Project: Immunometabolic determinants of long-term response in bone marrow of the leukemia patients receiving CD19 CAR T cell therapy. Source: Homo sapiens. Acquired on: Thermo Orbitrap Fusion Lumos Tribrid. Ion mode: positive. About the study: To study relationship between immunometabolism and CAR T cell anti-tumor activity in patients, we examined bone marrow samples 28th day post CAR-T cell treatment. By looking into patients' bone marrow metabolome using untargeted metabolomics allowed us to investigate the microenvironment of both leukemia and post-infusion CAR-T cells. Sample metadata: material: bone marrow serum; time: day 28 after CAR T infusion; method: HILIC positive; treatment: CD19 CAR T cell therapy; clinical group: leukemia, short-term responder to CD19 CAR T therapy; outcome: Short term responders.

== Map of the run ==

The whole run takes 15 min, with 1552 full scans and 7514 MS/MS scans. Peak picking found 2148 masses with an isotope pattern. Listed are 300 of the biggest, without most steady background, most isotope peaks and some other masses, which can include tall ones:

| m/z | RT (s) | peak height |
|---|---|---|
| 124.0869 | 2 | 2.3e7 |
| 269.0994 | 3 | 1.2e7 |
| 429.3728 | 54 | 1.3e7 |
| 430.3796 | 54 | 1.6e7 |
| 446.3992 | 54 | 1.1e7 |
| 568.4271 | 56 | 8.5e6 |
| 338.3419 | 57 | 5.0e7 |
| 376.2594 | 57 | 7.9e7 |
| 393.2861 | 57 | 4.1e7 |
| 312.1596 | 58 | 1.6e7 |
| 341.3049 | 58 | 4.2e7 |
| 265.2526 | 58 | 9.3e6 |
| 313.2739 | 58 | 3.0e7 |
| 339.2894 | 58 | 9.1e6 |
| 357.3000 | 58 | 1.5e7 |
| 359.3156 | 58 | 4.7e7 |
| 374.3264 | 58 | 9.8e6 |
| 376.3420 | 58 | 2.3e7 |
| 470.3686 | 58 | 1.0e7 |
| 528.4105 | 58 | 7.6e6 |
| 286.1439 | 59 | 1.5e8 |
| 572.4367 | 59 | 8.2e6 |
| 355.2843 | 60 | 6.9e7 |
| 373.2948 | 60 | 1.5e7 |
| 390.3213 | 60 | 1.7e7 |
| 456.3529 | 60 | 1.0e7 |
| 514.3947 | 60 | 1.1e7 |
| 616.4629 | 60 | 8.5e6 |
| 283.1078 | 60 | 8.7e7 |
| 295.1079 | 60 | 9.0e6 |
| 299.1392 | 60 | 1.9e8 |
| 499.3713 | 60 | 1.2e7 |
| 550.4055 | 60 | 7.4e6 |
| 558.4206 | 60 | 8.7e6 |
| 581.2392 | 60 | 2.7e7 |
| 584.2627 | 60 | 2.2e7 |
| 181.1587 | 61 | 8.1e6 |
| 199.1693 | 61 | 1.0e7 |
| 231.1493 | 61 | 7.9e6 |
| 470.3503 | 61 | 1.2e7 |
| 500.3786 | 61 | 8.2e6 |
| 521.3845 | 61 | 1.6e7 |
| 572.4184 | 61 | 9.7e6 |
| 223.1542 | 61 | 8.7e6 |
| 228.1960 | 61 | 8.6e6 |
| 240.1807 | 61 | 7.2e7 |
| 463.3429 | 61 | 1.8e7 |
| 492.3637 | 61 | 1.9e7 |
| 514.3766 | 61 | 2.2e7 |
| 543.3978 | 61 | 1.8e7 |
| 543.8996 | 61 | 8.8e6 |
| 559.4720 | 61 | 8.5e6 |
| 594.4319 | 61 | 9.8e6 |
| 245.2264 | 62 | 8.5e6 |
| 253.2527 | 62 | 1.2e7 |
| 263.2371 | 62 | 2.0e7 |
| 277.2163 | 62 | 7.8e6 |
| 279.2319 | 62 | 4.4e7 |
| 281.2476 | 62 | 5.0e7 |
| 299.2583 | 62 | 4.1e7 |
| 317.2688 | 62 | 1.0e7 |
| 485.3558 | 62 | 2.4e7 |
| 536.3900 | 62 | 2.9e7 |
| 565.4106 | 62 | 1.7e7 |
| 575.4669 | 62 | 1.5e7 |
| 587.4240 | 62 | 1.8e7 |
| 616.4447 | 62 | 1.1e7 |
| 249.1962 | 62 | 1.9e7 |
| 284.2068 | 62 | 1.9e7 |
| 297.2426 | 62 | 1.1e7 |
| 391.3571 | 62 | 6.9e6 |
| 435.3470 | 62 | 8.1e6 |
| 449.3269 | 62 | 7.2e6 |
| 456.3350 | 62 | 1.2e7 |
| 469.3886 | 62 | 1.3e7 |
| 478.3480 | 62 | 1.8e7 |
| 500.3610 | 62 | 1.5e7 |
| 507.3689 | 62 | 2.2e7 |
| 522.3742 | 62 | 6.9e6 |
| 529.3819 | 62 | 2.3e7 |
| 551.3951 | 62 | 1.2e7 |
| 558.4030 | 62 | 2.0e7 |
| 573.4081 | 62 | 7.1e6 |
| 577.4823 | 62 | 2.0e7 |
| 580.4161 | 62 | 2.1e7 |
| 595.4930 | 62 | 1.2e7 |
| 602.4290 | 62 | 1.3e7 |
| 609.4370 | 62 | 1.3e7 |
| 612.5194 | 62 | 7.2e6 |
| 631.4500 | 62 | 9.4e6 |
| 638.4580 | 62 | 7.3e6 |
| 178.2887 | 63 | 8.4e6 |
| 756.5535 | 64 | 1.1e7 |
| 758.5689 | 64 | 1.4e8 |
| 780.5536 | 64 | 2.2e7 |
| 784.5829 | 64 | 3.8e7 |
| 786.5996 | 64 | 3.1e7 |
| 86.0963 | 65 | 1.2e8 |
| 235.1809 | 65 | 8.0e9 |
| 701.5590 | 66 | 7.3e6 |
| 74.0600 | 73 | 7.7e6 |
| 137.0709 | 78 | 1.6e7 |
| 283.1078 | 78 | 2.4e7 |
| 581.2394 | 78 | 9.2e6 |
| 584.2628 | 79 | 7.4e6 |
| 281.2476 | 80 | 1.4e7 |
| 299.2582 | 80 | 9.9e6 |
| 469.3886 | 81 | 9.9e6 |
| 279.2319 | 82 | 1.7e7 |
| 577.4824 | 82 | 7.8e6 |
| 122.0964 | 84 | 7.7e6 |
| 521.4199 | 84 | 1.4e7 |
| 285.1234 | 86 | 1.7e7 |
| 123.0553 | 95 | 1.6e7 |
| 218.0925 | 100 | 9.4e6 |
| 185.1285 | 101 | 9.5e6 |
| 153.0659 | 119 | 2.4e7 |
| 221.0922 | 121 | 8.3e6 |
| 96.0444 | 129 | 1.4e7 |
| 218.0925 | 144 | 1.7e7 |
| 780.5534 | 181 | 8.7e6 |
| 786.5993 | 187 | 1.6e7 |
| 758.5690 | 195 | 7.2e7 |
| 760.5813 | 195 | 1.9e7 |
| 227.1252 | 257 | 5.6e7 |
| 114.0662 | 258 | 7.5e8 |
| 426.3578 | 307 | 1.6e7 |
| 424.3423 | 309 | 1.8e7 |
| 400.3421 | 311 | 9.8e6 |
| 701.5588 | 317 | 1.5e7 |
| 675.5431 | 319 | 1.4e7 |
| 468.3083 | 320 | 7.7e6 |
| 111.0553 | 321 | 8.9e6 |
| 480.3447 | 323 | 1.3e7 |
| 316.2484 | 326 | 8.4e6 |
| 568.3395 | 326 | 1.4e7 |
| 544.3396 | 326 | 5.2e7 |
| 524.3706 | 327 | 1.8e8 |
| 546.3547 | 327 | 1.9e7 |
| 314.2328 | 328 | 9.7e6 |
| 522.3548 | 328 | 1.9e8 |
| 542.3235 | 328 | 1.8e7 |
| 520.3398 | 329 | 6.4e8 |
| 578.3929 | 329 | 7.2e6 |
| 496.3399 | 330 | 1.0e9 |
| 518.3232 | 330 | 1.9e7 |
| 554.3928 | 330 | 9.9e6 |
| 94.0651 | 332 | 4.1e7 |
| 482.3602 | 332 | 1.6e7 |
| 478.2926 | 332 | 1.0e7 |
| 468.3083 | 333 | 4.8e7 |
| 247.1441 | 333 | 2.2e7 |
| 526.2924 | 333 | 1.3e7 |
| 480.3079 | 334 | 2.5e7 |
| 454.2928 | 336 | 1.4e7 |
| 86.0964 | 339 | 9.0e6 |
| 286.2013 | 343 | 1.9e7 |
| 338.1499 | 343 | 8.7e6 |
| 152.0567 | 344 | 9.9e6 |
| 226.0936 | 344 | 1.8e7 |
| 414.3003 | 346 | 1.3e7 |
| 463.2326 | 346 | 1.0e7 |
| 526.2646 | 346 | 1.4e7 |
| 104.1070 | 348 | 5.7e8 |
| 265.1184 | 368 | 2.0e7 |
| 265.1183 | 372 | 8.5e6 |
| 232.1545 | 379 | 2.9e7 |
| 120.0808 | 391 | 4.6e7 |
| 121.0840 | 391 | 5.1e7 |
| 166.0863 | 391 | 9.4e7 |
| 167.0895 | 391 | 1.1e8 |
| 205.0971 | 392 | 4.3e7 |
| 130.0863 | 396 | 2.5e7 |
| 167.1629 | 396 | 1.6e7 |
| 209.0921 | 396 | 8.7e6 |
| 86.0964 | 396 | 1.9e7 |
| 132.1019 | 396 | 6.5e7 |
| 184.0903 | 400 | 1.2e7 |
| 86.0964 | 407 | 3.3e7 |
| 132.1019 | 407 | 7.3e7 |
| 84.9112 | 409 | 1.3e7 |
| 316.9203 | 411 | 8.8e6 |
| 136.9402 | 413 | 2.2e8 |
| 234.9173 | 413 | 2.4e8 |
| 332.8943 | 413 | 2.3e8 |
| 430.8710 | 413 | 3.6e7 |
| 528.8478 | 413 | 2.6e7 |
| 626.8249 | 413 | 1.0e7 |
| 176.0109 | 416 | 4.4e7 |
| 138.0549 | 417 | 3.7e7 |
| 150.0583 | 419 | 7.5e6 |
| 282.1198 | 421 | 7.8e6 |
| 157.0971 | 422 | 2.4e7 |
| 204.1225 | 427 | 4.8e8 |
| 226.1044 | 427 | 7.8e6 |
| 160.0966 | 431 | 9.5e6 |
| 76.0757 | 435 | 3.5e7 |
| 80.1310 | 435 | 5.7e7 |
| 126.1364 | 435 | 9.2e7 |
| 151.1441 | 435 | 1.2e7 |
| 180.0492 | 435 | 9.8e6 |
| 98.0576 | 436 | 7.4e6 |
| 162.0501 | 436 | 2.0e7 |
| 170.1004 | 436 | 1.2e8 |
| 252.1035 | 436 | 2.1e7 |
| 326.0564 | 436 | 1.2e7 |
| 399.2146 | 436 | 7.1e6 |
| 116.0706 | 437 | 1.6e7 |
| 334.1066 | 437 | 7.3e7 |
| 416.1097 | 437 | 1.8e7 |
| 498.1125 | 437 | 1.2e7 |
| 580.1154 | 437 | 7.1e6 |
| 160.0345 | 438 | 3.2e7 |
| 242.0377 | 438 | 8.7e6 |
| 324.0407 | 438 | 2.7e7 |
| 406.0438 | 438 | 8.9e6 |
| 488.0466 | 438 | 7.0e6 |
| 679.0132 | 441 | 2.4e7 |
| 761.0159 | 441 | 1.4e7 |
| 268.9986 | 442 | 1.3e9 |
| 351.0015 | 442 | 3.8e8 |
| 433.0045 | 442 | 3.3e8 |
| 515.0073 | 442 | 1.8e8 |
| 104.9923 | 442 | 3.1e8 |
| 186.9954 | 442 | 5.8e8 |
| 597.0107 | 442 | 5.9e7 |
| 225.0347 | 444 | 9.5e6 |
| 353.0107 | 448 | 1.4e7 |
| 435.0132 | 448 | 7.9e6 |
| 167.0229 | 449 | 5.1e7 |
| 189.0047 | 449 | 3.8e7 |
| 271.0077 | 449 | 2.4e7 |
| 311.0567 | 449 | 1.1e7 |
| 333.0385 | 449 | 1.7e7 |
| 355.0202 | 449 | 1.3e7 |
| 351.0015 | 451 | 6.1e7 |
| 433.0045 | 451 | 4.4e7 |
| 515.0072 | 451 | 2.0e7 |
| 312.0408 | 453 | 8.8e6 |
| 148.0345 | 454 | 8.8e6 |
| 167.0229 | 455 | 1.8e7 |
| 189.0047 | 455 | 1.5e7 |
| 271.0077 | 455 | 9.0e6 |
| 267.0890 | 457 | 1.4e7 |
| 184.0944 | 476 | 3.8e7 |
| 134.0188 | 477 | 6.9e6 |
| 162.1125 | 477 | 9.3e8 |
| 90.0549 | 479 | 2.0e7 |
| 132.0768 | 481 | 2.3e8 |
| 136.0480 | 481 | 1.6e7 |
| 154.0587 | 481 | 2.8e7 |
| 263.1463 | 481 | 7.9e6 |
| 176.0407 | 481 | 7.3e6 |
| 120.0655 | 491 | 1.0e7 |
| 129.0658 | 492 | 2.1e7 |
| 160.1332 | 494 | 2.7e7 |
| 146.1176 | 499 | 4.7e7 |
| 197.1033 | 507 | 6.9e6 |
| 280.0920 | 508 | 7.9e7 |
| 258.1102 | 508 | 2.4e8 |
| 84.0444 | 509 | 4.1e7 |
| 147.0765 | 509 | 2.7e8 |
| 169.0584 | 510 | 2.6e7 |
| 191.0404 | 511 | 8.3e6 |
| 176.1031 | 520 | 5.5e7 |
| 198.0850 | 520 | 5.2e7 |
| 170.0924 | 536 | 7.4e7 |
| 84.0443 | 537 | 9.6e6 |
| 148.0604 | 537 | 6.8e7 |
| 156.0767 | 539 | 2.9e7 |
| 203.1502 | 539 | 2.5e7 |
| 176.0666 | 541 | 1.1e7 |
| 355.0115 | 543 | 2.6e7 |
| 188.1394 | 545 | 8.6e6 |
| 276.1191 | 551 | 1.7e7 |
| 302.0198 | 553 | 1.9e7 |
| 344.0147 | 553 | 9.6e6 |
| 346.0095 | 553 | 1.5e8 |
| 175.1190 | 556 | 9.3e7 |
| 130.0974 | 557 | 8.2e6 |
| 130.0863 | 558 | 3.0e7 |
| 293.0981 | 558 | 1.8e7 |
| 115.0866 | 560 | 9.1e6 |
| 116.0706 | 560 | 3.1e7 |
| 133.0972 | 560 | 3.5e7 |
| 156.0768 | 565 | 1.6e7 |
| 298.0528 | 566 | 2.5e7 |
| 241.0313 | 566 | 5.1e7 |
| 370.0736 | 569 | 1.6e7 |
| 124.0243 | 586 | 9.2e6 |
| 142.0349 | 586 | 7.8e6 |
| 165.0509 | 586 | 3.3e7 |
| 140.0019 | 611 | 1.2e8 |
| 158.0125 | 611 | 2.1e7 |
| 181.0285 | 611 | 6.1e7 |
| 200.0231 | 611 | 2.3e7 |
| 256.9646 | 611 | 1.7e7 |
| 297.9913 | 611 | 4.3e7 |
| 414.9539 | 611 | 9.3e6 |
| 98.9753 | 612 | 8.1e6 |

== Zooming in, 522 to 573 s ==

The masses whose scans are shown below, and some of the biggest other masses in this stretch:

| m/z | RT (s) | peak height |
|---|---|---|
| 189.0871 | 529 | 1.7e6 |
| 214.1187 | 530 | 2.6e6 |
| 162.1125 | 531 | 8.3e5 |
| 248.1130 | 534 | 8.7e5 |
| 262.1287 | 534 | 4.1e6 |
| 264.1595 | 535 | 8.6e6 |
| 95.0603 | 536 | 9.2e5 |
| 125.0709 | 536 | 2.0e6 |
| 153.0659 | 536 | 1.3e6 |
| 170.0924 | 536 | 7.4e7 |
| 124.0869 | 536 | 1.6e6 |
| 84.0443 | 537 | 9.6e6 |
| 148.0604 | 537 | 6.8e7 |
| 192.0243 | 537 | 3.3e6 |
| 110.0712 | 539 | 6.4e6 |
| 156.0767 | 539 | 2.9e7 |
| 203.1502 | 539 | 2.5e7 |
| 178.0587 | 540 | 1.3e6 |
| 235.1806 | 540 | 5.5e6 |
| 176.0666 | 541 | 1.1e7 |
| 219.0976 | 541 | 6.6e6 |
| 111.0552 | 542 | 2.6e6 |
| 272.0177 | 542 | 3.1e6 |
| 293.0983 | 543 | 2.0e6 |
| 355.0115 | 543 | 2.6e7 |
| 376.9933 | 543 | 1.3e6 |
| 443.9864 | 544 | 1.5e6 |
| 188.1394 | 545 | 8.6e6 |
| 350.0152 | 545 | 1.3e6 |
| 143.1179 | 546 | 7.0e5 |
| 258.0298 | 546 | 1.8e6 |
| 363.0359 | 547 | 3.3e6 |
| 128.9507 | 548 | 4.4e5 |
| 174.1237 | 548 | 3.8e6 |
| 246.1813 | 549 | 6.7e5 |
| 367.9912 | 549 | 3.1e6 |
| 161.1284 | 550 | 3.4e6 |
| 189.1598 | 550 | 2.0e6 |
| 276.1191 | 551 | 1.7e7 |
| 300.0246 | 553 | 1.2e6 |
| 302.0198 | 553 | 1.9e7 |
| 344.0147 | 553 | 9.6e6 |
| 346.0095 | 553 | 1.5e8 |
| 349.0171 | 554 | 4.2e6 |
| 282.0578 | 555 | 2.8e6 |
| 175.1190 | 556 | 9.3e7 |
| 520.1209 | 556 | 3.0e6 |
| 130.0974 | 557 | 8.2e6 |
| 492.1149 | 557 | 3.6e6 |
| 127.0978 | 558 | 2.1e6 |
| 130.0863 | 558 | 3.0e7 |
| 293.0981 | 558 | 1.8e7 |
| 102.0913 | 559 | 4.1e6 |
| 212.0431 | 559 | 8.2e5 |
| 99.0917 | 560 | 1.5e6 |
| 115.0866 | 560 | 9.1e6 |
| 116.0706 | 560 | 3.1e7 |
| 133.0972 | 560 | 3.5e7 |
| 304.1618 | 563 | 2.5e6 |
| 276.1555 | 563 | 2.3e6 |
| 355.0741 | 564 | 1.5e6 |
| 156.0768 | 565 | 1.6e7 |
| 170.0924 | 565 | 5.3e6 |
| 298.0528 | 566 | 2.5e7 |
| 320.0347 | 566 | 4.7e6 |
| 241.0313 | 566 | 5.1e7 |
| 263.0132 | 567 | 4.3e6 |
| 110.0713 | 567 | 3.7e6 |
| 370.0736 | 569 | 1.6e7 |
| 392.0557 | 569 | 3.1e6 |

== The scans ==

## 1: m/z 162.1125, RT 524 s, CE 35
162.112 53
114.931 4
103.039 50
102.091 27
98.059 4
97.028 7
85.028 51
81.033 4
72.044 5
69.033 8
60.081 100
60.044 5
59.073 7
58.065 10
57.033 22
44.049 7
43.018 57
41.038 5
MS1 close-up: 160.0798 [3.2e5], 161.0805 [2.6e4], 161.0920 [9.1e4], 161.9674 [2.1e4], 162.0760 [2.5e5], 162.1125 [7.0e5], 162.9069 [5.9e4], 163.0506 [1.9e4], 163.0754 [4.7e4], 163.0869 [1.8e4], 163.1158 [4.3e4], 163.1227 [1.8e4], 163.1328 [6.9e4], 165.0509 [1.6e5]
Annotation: The ion is C7H16NO3+. Class: Organonitrogen compounds.
Fragment ions: 41.038 C3H5+ | 43.018 C2H3O+ | 44.049 C2H6N+ | 57.033 C3H5O+ | 58.065 C3H8N+ | 60.044 C2H6NO+ | 60.081 C3H10N+ | 69.033 C4H5O+ | 72.044 C3H6NO+ | 81.033 C5H5O+ | 85.028 C4H5O2+ | 98.059 C5H8NO+ | 102.091 C5H12NO+ | 103.039 C4H7O3+ | 162.112 C7H16NO3+ precursor

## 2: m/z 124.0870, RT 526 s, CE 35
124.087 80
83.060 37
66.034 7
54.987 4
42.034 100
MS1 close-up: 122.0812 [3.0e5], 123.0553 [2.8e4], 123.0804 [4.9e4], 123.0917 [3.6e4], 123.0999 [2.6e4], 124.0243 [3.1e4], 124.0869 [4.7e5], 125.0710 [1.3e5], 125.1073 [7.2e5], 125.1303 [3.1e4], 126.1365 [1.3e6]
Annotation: The ion is C6H10N3+.
Fragment ions: 42.034 C2H4N+ | 66.034 C4H4N+ | 83.060 C4H7N2+ | 124.087 C6H10N3+ precursor

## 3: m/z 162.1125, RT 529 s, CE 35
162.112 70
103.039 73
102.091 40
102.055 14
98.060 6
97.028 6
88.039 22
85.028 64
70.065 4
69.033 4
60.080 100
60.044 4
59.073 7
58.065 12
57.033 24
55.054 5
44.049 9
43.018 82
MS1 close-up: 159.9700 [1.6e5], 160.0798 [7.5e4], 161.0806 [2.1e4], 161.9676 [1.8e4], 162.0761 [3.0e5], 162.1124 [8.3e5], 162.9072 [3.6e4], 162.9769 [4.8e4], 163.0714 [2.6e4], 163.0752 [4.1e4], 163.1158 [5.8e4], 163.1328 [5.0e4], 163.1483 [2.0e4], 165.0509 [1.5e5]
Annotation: The ion is C7H16NO3+. Class: Organonitrogen compounds.
Fragment ions: 43.018 C2H3O+ | 44.049 C2H6N+ | 55.054 C4H7+ | 57.033 C3H5O+ | 58.065 C3H8N+ | 60.080 C3H10N+ | 85.028 C4H5O2+ | 88.039 C3H6NO2+ | 98.060 C5H8NO+ | 102.055 C4H8NO2+ | 102.091 C5H12NO+ | 103.039 C4H7O3+ | 162.112 C7H16NO3+ precursor

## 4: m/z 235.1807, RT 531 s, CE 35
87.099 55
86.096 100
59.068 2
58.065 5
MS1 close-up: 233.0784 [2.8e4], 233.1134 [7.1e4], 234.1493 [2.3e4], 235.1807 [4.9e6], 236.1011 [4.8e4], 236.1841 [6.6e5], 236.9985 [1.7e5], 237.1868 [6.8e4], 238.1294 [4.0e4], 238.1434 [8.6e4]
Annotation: Likely formula C14H22N2O ([M+H]+, ion C14H23N2O+).
Fragment ions: 58.065 C3H8N+ | 86.096 C5H12N+

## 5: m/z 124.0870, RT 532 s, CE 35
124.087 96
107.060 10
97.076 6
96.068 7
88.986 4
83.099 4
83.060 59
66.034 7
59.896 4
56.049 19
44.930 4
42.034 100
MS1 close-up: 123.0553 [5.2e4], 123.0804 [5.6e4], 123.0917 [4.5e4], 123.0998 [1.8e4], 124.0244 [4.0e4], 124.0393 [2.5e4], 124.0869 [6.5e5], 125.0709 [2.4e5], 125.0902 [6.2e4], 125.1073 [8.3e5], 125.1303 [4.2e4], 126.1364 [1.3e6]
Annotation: The ion is C6H10N3+.
Fragment ions: 42.034 C2H4N+ | 56.049 C3H6N+ | 66.034 C4H4N+ | 83.060 C4H7N2+ | 97.076 C5H9N2+ | 107.060 C6H7N2+ | 124.087 C6H10N3+ precursor

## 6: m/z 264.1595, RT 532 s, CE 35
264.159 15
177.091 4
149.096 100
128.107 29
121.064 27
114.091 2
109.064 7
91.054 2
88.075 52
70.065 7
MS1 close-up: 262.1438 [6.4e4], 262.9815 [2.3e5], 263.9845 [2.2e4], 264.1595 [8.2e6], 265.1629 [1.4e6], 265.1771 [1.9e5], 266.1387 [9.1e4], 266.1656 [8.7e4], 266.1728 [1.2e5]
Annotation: The ion is C15H22NO3+. Class: Organooxygen compounds.
Fragment ions: 70.065 C4H8N+ | 88.075 C4H10NO+ | 109.064 C7H9O+ | 121.064 C8H9O+ | 128.107 C7H14NO+ | 149.096 C10H13O+ | 264.159 C15H22NO3+ precursor

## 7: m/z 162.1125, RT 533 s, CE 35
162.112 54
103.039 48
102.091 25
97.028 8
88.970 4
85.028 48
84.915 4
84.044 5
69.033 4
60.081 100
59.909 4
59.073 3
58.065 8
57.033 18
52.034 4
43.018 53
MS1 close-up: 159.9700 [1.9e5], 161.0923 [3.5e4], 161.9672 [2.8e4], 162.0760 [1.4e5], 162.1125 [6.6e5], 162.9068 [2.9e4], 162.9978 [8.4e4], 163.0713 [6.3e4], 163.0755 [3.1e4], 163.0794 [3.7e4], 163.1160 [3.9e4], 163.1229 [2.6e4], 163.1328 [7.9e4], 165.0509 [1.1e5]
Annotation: The ion is C7H16NO3+.
Fragment ions: 43.018 C2H3O+ | 57.033 C3H5O+ | 58.065 C3H8N+ | 60.081 C3H10N+ | 69.033 C4H5O+ | 84.044 C4H6NO+ | 85.028 C4H5O2+ | 102.091 C5H12NO+ | 103.039 C4H7O3+ | 162.112 C7H16NO3+ precursor

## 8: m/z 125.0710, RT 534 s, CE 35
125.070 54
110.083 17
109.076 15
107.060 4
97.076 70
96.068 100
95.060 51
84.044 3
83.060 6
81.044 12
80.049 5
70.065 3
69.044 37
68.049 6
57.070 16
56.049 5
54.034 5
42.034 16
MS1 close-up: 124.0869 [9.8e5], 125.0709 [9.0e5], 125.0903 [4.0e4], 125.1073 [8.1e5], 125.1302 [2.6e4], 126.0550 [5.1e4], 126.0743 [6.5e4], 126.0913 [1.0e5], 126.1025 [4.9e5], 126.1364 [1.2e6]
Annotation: Likely formula C6H8N2O ([M+H]+, ion C6H9N2O+).
Candidates for C6H8N2O [M+H]+, with the chance of each: 2-(3-methylimidazol-4-yl)acetaldehyde, Cn1cncc1CC=O: 0.10 | Cn1cnc(CC=O)c1: 0.10 | 4-methylpyrazine-1-carbaldehyde, CN1C=CN(C=O)C=C1: 0.03 | not listed: 0.77
Fragment ions: 42.034 C2H4N+ | 54.034 C3H4N+ | 56.049 C3H6N+ | 57.070 C4H9+ | 68.049 C4H6N+ | 69.044 C3H5N2+ | 80.049 C5H6N+ | 81.044 C4H5N2+ | 83.060 C4H7N2+ | 95.060 C5H7N2+ | 97.076 C5H9N2+ | 125.070 C6H9N2O+ precursor

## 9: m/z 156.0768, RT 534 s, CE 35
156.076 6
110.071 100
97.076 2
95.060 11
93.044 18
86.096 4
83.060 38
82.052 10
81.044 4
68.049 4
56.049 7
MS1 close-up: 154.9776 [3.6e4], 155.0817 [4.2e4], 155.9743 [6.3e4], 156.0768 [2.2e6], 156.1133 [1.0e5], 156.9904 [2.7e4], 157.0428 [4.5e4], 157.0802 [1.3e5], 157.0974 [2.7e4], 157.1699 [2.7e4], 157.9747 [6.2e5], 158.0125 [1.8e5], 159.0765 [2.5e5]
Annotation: Level 2: histidine | C6H9N3O2 | [M+H]+ | c1(CC(N)C(=O)O)cnc[nH]1.
Fragment ions: 56.049 C3H6N+ | 68.049 C4H6N+ | 81.044 C4H5N2+ (*Cc1cnc[nH]1) | 83.060 C4H7N2+ (*Cc1cnc[nH]1) | 93.044 C5H5N2+ | 95.060 C5H7N2+ | 110.071 C5H8N3+ histidine immonium | 156.076 C6H10N3O2+ precursor

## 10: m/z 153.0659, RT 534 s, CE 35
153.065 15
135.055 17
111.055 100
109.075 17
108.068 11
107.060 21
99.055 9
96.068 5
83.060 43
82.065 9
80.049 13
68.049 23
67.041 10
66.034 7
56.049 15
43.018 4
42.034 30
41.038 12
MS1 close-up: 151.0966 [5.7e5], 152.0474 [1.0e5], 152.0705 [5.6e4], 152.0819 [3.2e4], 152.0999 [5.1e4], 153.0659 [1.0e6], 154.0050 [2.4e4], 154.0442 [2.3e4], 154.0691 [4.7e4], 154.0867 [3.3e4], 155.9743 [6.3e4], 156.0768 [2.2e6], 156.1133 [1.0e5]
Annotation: The ion is C7H9N2O2+.
Fragment ions: 41.038 C3H5+ | 42.034 C2H4N+ | 56.049 C3H6N+ | 66.034 C4H4N+ | 68.049 C4H6N+ | 80.049 C5H6N+ | 82.065 C5H8N+ | 83.060 C4H7N2+ | 99.055 C4H7N2O+ | 107.060 C6H7N2+ | 108.068 C6H8N2+• | 109.075 C6H9N2+ | 111.055 C5H7N2O+ | 135.055 C7H7N2O+ | 153.065 C7H9N2O2+ precursor

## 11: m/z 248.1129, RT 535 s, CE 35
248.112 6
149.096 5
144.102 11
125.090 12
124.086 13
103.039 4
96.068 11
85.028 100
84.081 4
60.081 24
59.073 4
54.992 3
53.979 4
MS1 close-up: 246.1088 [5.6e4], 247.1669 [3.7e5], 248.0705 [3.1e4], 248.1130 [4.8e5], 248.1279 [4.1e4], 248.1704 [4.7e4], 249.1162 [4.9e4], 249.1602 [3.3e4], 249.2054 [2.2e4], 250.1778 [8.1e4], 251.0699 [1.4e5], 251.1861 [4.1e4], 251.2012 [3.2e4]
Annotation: Fragments are those of a acylcarnitine. Mass fits CAR 3:1;O2, C10H17NO6, as [M+H]+.
Fragment ions: 60.081 C3H10N+ | 84.081 C5H10N+ | 85.028 C4H5O2+ | 103.039 C4H7O3+ | 144.102 C7H14NO2+ | 248.112 C10H18NO6+ precursor

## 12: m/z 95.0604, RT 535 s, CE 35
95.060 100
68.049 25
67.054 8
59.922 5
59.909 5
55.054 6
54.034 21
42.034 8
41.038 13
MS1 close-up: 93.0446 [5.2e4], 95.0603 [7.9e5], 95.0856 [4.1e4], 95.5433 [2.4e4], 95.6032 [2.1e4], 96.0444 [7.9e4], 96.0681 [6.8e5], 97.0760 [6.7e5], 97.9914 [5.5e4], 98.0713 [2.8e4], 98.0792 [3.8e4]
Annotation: The ion is C5H7N2+. Possibly formed in the source.
Fragment ions: 41.038 C3H5+ | 42.034 C2H4N+ | 54.034 C3H4N+ | 55.054 C4H7+ | 68.049 C4H6N+ | 95.060 C5H7N2+ precursor

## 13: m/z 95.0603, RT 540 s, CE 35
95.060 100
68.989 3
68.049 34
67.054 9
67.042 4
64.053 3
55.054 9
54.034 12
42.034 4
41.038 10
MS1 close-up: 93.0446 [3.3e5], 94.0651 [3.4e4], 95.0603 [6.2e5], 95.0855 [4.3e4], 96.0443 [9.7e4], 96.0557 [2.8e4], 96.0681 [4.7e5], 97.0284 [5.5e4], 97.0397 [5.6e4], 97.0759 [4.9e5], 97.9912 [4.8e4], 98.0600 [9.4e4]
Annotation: The ion is C5H7N2+. Possibly formed in the source.
Fragment ions: 41.038 C3H5+ | 42.034 C2H4N+ | 54.034 C3H4N+ | 55.054 C4H7+ | 68.049 C4H6N+ | 95.060 C5H7N2+ precursor

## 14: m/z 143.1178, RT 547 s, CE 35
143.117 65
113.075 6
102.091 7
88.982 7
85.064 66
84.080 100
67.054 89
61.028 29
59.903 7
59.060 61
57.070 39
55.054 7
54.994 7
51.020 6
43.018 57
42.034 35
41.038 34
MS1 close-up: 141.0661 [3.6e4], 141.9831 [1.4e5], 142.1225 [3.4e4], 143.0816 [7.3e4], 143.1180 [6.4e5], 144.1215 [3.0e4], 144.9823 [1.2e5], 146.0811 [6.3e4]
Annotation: The ion is C7H15N2O+.
Fragment ions: 41.038 C3H5+ | 42.034 C2H4N+ | 43.018 C2H3O+ | 55.054 C4H7+ | 57.070 C4H9+ | 59.060 C2H7N2+ | 67.054 C5H7+ | 84.080 C5H10N+ | 85.064 C5H9O+ | 102.091 C5H12NO+ | 143.117 C7H15N2O+ precursor

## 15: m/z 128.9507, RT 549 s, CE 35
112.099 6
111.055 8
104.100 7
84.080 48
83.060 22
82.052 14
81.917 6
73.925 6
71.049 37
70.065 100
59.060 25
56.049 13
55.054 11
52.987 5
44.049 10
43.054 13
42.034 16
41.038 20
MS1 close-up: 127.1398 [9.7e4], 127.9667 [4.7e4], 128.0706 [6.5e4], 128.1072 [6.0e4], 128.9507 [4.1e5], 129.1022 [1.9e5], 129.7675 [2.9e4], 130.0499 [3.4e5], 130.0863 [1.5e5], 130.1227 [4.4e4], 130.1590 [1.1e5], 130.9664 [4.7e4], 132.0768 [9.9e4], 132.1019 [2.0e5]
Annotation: No annotation.

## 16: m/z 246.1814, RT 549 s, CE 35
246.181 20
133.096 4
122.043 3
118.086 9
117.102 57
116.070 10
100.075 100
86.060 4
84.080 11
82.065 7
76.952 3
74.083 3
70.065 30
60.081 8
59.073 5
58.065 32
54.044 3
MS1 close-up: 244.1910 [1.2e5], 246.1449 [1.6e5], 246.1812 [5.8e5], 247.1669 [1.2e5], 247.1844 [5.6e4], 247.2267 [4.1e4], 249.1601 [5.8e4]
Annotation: The ion is C11H24N3O3+.
Candidates for C11H24N3O3 [M]+, with the chance of each: C[N+](C)(C)CC(=O)NCCCCC(N)C(=O)O: 0.22 | C[N+](C)(C)CC(=O)NC(CCCCN)C(=O)O (in silico): 0.12 | not listed: 0.66
Fragment ions: 58.065 C3H8N+ | 60.081 C3H10N+ | 70.065 C4H8N+ | 82.065 C5H8N+ | 84.080 C5H10N+ | 86.060 C4H8NO+ | 100.075 C5H10NO+ | 116.070 C5H10NO2+ | 117.102 C5H13N2O+ | 118.086 C5H12NO2+ | 246.181 C11H24N3O3+ precursor

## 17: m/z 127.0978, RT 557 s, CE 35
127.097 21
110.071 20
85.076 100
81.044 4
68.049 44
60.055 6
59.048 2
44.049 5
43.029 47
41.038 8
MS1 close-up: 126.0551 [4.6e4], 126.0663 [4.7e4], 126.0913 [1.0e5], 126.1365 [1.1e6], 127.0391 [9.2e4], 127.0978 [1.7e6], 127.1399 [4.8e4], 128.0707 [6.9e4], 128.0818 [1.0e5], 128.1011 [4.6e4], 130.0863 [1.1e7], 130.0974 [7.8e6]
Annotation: Likely formula C5H10N4 ([M+H]+, ion C5H11N4+). Class: Organonitrogen compounds.
Candidates for C5H10N4 [M+H]+, with the chance of each: 2-(3-cyanopropyl)guanidine, N#CCCCN=C(N)N: 0.50 | CC1CC=NN1C(=N)N (in silico): 0.03 | not listed: 0.47
Fragment ions: 41.038 C3H5+ | 44.049 C2H6N+ | 68.049 C4H6N+ | 81.044 C4H5N2+ | 85.076 C4H9N2+ | 110.071 C5H8N3+ | 127.097 C5H11N4+ precursor

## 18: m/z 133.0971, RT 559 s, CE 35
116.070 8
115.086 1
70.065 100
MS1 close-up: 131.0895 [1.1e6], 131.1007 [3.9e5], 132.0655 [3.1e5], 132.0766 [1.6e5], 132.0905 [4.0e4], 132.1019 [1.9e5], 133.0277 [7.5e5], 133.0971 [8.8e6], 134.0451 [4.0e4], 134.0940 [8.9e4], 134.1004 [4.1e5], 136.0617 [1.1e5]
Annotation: [M+H]+ of C5H12N2O2, probably Ornithine, NCCCC(N)C(=O)O.
Candidates for C5H12N2O2 [M+H]+, with the chance of each: Ornithine, NCCCC(N)C(=O)O: 0.83 | not listed: 0.17
Fragment ions: 70.065 C4H8N+ | 116.070 C5H10NO2+

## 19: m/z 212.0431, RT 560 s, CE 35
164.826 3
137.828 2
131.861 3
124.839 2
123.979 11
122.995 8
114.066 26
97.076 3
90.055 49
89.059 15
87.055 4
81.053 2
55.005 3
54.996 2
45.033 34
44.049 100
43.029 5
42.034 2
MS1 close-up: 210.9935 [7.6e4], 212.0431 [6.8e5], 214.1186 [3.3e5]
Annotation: Level 3: C4H10N3O5P | [M+H]+ | Phosphocreatine or isomer | CN(CC(=O)O)C(N)=NP(=O)(O)O.
Fragment ions: 44.049 C2H6N+ | 87.055 C3H7N2O+ | 90.055 C3H8NO2+ | 114.066 C4H8N3O+ | 123.979 CH3NO4P+

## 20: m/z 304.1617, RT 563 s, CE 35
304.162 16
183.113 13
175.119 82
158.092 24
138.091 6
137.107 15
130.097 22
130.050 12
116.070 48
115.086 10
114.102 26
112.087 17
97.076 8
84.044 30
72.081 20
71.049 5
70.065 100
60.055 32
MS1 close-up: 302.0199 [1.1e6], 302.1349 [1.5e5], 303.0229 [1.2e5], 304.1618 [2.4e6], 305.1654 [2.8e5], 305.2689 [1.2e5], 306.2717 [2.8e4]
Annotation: Likely formula C11H21N5O5 ([M+H]+, ion C11H22N5O5+).
Candidates for C11H21N5O5 [M+H]+, with the chance of each: gamma-Glutamylarginine, N=C(N)NCCCC(NC(=O)CCC(N)C(=O)O)C(=O)O: 0.45 | not listed: 0.55
Fragment ions: 70.065 C4H8N+ | 71.049 C4H7O+ | 72.081 C4H10N+ | 84.044 C4H6NO+ | 97.076 C5H9N2+ | 112.087 C5H10N3+ | 114.102 C5H12N3+ | 115.086 C5H11N2O+ | 116.070 C5H10NO2+ | 130.050 C5H8NO3+ | 130.097 C5H12N3O+ | 137.107 C8H13N2+ | 138.091 C8H12NO+ | 158.092 C6H12N3O2+ | 175.119 C6H15N4O2+ | 183.113 C9H15N2O2+ | 304.162 C11H22N5O5+ precursor

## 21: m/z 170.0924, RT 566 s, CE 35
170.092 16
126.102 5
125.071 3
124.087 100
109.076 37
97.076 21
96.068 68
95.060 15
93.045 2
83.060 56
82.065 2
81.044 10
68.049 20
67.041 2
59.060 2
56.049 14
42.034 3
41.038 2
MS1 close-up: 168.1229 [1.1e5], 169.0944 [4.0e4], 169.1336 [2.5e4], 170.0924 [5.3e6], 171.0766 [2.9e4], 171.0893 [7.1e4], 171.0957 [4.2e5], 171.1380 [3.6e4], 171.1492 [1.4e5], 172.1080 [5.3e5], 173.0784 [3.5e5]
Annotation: The ion is C7H12N3O2+. Class: Carboxylic acids and derivatives.
Fragment ions: 56.049 C3H6N+ | 68.049 C4H6N+ | 81.044 C4H5N2+ | 83.060 C4H7N2+ | 95.060 C5H7N2+ | 97.076 C5H9N2+ | 109.076 C6H9N2+ | 124.087 C6H10N3+ | 126.102 C6H12N3+ | 170.092 C7H12N3O2+ precursor

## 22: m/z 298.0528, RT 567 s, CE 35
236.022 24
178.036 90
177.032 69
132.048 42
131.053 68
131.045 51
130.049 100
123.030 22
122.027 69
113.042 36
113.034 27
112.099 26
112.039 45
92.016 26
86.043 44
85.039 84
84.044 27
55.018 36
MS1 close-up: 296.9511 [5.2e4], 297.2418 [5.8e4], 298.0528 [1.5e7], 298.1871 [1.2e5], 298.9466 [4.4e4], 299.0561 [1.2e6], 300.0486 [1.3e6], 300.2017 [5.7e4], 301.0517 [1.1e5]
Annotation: Tentatively Cystinylglycine, NC(CSSCC(N)C(=O)NCC(=O)O)C(=O)O or a related isomer (C8H15N3O5S2, [M+H]+).
Fragment ions: 55.018 C3H3O+ | 84.044 C4H6NO+ | 85.039 C3H5N2O+ | 92.016 C2H6NOS+ | 112.039 C5H6NO2+ | 113.034 C4H5N2O2+ | 113.042 C6H9S+ | 122.027 C3H8NO2S+ | 130.049 C5H8NO3+ | 131.045 C4H7N2O3+ | 131.053 C6H11OS+ | 132.048 C5H10NOS+ | 177.032 C5H9N2O3S+ | 178.036 C6H12NOS2+

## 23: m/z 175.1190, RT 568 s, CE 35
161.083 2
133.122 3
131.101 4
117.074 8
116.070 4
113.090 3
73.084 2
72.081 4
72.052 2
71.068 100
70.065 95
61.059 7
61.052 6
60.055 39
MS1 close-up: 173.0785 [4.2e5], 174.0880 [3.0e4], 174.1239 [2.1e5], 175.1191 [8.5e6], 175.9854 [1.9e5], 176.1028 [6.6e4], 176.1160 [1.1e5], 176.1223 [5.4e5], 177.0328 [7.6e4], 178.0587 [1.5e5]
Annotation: The ion is C6H15N4O2+.
Fragment ions: 70.065 C4H8N+

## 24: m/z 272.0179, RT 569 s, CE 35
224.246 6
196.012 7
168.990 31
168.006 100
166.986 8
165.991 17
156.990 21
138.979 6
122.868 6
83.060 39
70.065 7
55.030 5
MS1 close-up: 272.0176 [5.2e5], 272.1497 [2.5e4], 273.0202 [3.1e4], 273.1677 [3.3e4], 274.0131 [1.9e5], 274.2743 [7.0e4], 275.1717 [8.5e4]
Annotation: Fragments with one fitting formula: 70.065 C4H8N+.

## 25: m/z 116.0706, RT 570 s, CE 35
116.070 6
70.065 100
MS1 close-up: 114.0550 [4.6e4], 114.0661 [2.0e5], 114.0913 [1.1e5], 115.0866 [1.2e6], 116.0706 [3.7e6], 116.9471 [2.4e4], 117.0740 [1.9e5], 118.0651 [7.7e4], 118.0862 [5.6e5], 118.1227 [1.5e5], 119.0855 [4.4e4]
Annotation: Appears at about the same time as scan 18, and the two masses fit one molecule, C5H12N2O2, as [M+H]+ there and [M+H-NH3]+ here. Going by this scan only: [M+H]+ of C5H9NO2, probably Proline, O=C(O)C1CCCN1. This scan alone may not settle the call.
Candidates for C5H9NO2 [M+H]+, with the chance of each: Proline, O=C(O)C1CCCN1: 0.86 | not listed: 0.14
Fragment ions: 70.065 C4H8N+ pyrrolinium (proline/pyrrolidine immonium) | 116.070 C5H10NO2+ precursor

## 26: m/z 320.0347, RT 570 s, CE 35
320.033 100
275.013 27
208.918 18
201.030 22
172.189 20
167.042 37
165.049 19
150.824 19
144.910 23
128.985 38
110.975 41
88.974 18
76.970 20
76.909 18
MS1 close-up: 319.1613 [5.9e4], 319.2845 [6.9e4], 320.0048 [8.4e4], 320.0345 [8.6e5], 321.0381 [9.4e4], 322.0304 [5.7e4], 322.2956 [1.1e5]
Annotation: Comes out with scan 22, and together they fit one molecule, C8H15N3O5S2, as [M+H]+ there and [M+Na]+ here. [M+Na]+ of C8H15N3O5S2; probably Cystinylglycine, NC(CSSCC(N)C(=O)NCC(=O)O)C(=O)O or a near isomer. Class: Carboxylic acids and derivatives. This ion alone may not settle the call.
Fragment ions: 76.970 CHO2S+ | 110.975 CH3O4S+ | 128.985 CH5O5S+ | 165.049 C4H9N2O5+ | 167.042 C5H8N2NaO3+ | 201.030 C5H10N2NaO3S+ | 275.013 C7H12N2NaO4S2+ | 320.033 C8H15N3NaO5S2+ precursor

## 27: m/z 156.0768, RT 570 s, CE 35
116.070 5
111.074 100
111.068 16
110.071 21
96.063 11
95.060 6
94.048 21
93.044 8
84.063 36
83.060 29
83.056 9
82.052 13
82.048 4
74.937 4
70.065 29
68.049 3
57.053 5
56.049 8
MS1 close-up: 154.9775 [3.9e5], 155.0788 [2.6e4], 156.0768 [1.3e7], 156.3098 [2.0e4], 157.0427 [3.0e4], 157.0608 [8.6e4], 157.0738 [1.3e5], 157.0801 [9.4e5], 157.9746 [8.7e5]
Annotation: The ion is C6H10N3O2+. Much of the strong signal is not assigned to this ion.

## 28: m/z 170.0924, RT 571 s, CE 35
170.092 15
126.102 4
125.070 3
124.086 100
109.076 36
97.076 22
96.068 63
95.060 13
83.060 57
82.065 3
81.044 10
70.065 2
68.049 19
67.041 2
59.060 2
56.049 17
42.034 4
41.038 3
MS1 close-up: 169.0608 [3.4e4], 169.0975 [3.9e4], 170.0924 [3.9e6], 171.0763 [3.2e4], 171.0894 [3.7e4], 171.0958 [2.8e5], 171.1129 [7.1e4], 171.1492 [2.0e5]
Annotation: [M+H]+ of C7H11N3O2, probably 1-Methyl-L-histidine, Cn1cnc(CC(N)C(=O)O)c1.
Candidates for C7H11N3O2 [M+H]+, with the chance of each: 1-Methyl-L-histidine, Cn1cnc(CC(N)C(=O)O)c1: 0.88 | not listed: 0.12
Fragment ions: 56.049 C3H6N+ | 68.049 C4H6N+ | 81.044 C4H5N2+ (*c1cn(C)cn1) | 83.060 C4H7N2+ (*c1cn(C)cn1) | 95.060 C5H7N2+ (*Cc1cn(C)cn1) | 97.076 C5H9N2+ (*Cc1cn(C)cn1) | 109.076 C6H9N2+ | 124.086 C6H10N3+ | 126.102 C6H12N3+ | 170.092 C7H12N3O2+ precursor

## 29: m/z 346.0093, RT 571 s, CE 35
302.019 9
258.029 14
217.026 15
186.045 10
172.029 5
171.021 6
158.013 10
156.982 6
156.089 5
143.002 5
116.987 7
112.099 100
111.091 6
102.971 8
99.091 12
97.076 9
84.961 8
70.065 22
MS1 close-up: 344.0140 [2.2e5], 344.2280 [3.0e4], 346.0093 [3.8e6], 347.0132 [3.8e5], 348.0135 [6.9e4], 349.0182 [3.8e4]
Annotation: Likely metal adduct ion.

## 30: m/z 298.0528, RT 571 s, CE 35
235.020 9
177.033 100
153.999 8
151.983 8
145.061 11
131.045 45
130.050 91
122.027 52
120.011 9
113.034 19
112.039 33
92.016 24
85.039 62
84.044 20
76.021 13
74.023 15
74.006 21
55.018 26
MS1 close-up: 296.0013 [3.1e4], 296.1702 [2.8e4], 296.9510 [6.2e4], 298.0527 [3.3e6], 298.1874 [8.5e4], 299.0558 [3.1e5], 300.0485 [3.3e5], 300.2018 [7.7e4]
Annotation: Appears at about the same time as scan 26, and the two masses fit one molecule, C8H15N3O5S2, as [M+Na]+ there and [M+H]+ here. [M+H]+ of C8H15N3O5S2; probably Cystinylglycine, NC(CSSCC(N)C(=O)NCC(=O)O)C(=O)O or a near isomer. Class: Carboxylic acids and derivatives.
Fragment ions: 55.018 C3H3O+ | 74.006 C2H4NS+ | 74.023 C2H4NO2+ | 76.021 C2H6NS+ | 84.044 C4H6NO+ | 85.039 C3H5N2O+ | 92.016 C2H6NOS+ | 112.039 C5H6NO2+ | 113.034 C4H5N2O2+ | 120.011 C3H6NO2S+ | 122.027 C3H8NO2S+ | 130.050 C5H8NO3+ | 131.045 C4H7N2O3+ | 145.061 C5H9N2O3+ | 151.983 C3H6NO2S2+ | 153.999 C3H8NO2S2+ | 177.033 C5H9N2O3S+ | 235.020 C7H11N2O3S2+

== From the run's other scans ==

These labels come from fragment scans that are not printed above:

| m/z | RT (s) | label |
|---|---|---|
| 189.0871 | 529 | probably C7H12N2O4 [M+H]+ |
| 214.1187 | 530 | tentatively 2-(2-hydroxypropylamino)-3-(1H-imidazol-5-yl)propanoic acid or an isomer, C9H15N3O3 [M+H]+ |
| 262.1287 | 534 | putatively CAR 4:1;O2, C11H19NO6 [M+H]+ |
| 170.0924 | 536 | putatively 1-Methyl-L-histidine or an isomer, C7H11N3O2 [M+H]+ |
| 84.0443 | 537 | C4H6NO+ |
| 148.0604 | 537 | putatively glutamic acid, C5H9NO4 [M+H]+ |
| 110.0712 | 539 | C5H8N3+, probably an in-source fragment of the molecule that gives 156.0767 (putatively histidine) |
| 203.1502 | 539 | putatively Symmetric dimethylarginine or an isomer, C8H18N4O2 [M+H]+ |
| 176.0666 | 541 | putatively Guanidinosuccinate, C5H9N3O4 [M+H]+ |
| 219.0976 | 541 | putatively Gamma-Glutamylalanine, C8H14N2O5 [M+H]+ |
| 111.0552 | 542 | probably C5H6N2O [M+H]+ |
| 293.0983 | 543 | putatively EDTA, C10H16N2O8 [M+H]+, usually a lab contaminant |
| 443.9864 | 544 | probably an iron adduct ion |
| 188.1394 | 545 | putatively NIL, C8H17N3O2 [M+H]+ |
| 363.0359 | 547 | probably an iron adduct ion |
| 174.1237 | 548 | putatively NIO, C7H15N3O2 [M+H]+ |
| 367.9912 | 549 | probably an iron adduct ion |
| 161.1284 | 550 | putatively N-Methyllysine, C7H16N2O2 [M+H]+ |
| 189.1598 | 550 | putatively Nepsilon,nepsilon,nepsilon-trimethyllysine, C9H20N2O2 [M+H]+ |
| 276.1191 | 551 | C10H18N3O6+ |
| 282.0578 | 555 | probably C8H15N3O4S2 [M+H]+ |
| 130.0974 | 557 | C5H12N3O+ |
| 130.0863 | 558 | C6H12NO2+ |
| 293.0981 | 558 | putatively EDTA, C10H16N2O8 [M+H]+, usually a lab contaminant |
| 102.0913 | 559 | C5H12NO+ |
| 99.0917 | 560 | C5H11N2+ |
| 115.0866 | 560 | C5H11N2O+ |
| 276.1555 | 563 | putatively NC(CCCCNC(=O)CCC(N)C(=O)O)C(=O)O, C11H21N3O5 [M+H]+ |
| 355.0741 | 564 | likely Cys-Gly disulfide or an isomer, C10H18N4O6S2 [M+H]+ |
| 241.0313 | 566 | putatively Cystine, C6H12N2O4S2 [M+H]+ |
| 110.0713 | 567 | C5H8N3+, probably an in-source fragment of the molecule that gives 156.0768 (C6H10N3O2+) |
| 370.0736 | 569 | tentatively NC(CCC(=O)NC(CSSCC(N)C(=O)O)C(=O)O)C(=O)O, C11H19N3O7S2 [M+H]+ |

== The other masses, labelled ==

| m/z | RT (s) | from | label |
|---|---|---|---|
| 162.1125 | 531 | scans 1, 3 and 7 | C7H16NO3+ |
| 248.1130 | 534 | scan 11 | CAR 3:1;O2, C10H17NO6 [M+H]+ |
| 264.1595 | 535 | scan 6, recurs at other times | C15H22NO3+ (perhaps background, or a peak's tail) |
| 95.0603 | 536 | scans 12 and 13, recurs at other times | C5H7N2+ (perhaps background, or a peak's tail) |
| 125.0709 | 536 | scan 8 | probably C6H8N2O [M+H]+ |
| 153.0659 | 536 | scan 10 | C7H9N2O2+ |
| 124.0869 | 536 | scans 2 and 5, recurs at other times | C6H10N3+ (perhaps background, or a peak's tail) |
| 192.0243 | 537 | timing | probably [M+2Na-H]+ of the molecule that gives 148.0604 (putatively glutamic acid) |
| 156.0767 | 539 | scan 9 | putatively histidine, C6H9N3O2 [M+H]+ |
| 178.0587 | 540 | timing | probably [M+Na]+ of the molecule that gives 156.0767 (putatively histidine) |
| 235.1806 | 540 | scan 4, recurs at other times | probably C14H22N2O [M+H]+ (perhaps background, or a peak's tail) |
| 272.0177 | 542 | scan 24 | unlabelled |
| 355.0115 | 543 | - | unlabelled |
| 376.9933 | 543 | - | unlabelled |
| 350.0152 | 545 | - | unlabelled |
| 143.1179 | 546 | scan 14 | C7H15N2O+ |
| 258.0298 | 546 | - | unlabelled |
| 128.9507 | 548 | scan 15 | unlabelled |
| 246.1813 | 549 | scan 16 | C11H24N3O3+ |
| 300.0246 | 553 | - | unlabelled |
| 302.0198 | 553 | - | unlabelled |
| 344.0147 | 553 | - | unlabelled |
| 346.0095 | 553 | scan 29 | probably a metal adduct ion |
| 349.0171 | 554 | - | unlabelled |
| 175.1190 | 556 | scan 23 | C6H15N4O2+ |
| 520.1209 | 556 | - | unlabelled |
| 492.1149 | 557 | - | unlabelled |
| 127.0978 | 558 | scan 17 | probably C5H10N4 [M+H]+ |
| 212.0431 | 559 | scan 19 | tentatively Phosphocreatine or an isomer, C4H10N3O5P [M+H]+ |
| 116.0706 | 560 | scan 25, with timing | likely Proline, C5H9NO2 [M+H]+, though it may just be [M+H-NH3]+ of the molecule that gives 133.0972 (likely Ornithine) |
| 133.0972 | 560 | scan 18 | likely Ornithine, C5H12N2O2 [M+H]+ |
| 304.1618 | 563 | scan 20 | probably C11H21N5O5 [M+H]+ |
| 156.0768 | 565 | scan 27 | probably C6H10N3O2+ (the spectrum may be mixed) |
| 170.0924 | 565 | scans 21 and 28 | likely 1-Methyl-L-histidine, C7H11N3O2 [M+H]+ |
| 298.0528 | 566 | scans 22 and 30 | likely Cystinylglycine or an isomer, C8H15N3O5S2 [M+H]+ |
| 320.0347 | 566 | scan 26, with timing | probably [M+Na]+ of the molecule that gives 298.0528 (likely Cystinylglycine or an isomer) |
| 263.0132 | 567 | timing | probably [M+Na]+ of the molecule that gives 241.0313 (putatively Cystine) |
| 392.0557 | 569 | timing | probably [M+Na]+ of the molecule that gives 370.0736 (tentatively NC(CCC(=O)NC(CSSCC(N)C(=O)O)C(=O)O)C(=O)O) |

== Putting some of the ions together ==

- At 537 s, 2 masses probably come from one molecule, putatively glutamic acid (C5H9NO4): 148.0604 [M+H]+ and 192.0243 [M+2Na-H]+.
- At 539 s, 3 masses probably come from one molecule, putatively histidine (C6H9N3O2): 156.0767 [M+H]+, 178.0587 [M+Na]+ and 110.0712 fragment.
- At 566 s, 2 masses probably come from one molecule, likely Cystinylglycine or an isomer (C8H15N3O5S2): 298.0528 [M+H]+ and 320.0347 [M+Na]+.
- At 566 s, 2 masses probably come from one molecule, putatively Cystine (C6H12N2O4S2): 241.0313 [M+H]+ and 263.0132 [M+Na]+.
- At 569 s, 2 masses probably come from one molecule, tentatively NC(CCC(=O)NC(CSSCC(N)C(=O)O)C(=O)O)C(=O)O (C11H19N3O7S2): 370.0736 [M+H]+ and 392.0557 [M+Na]+.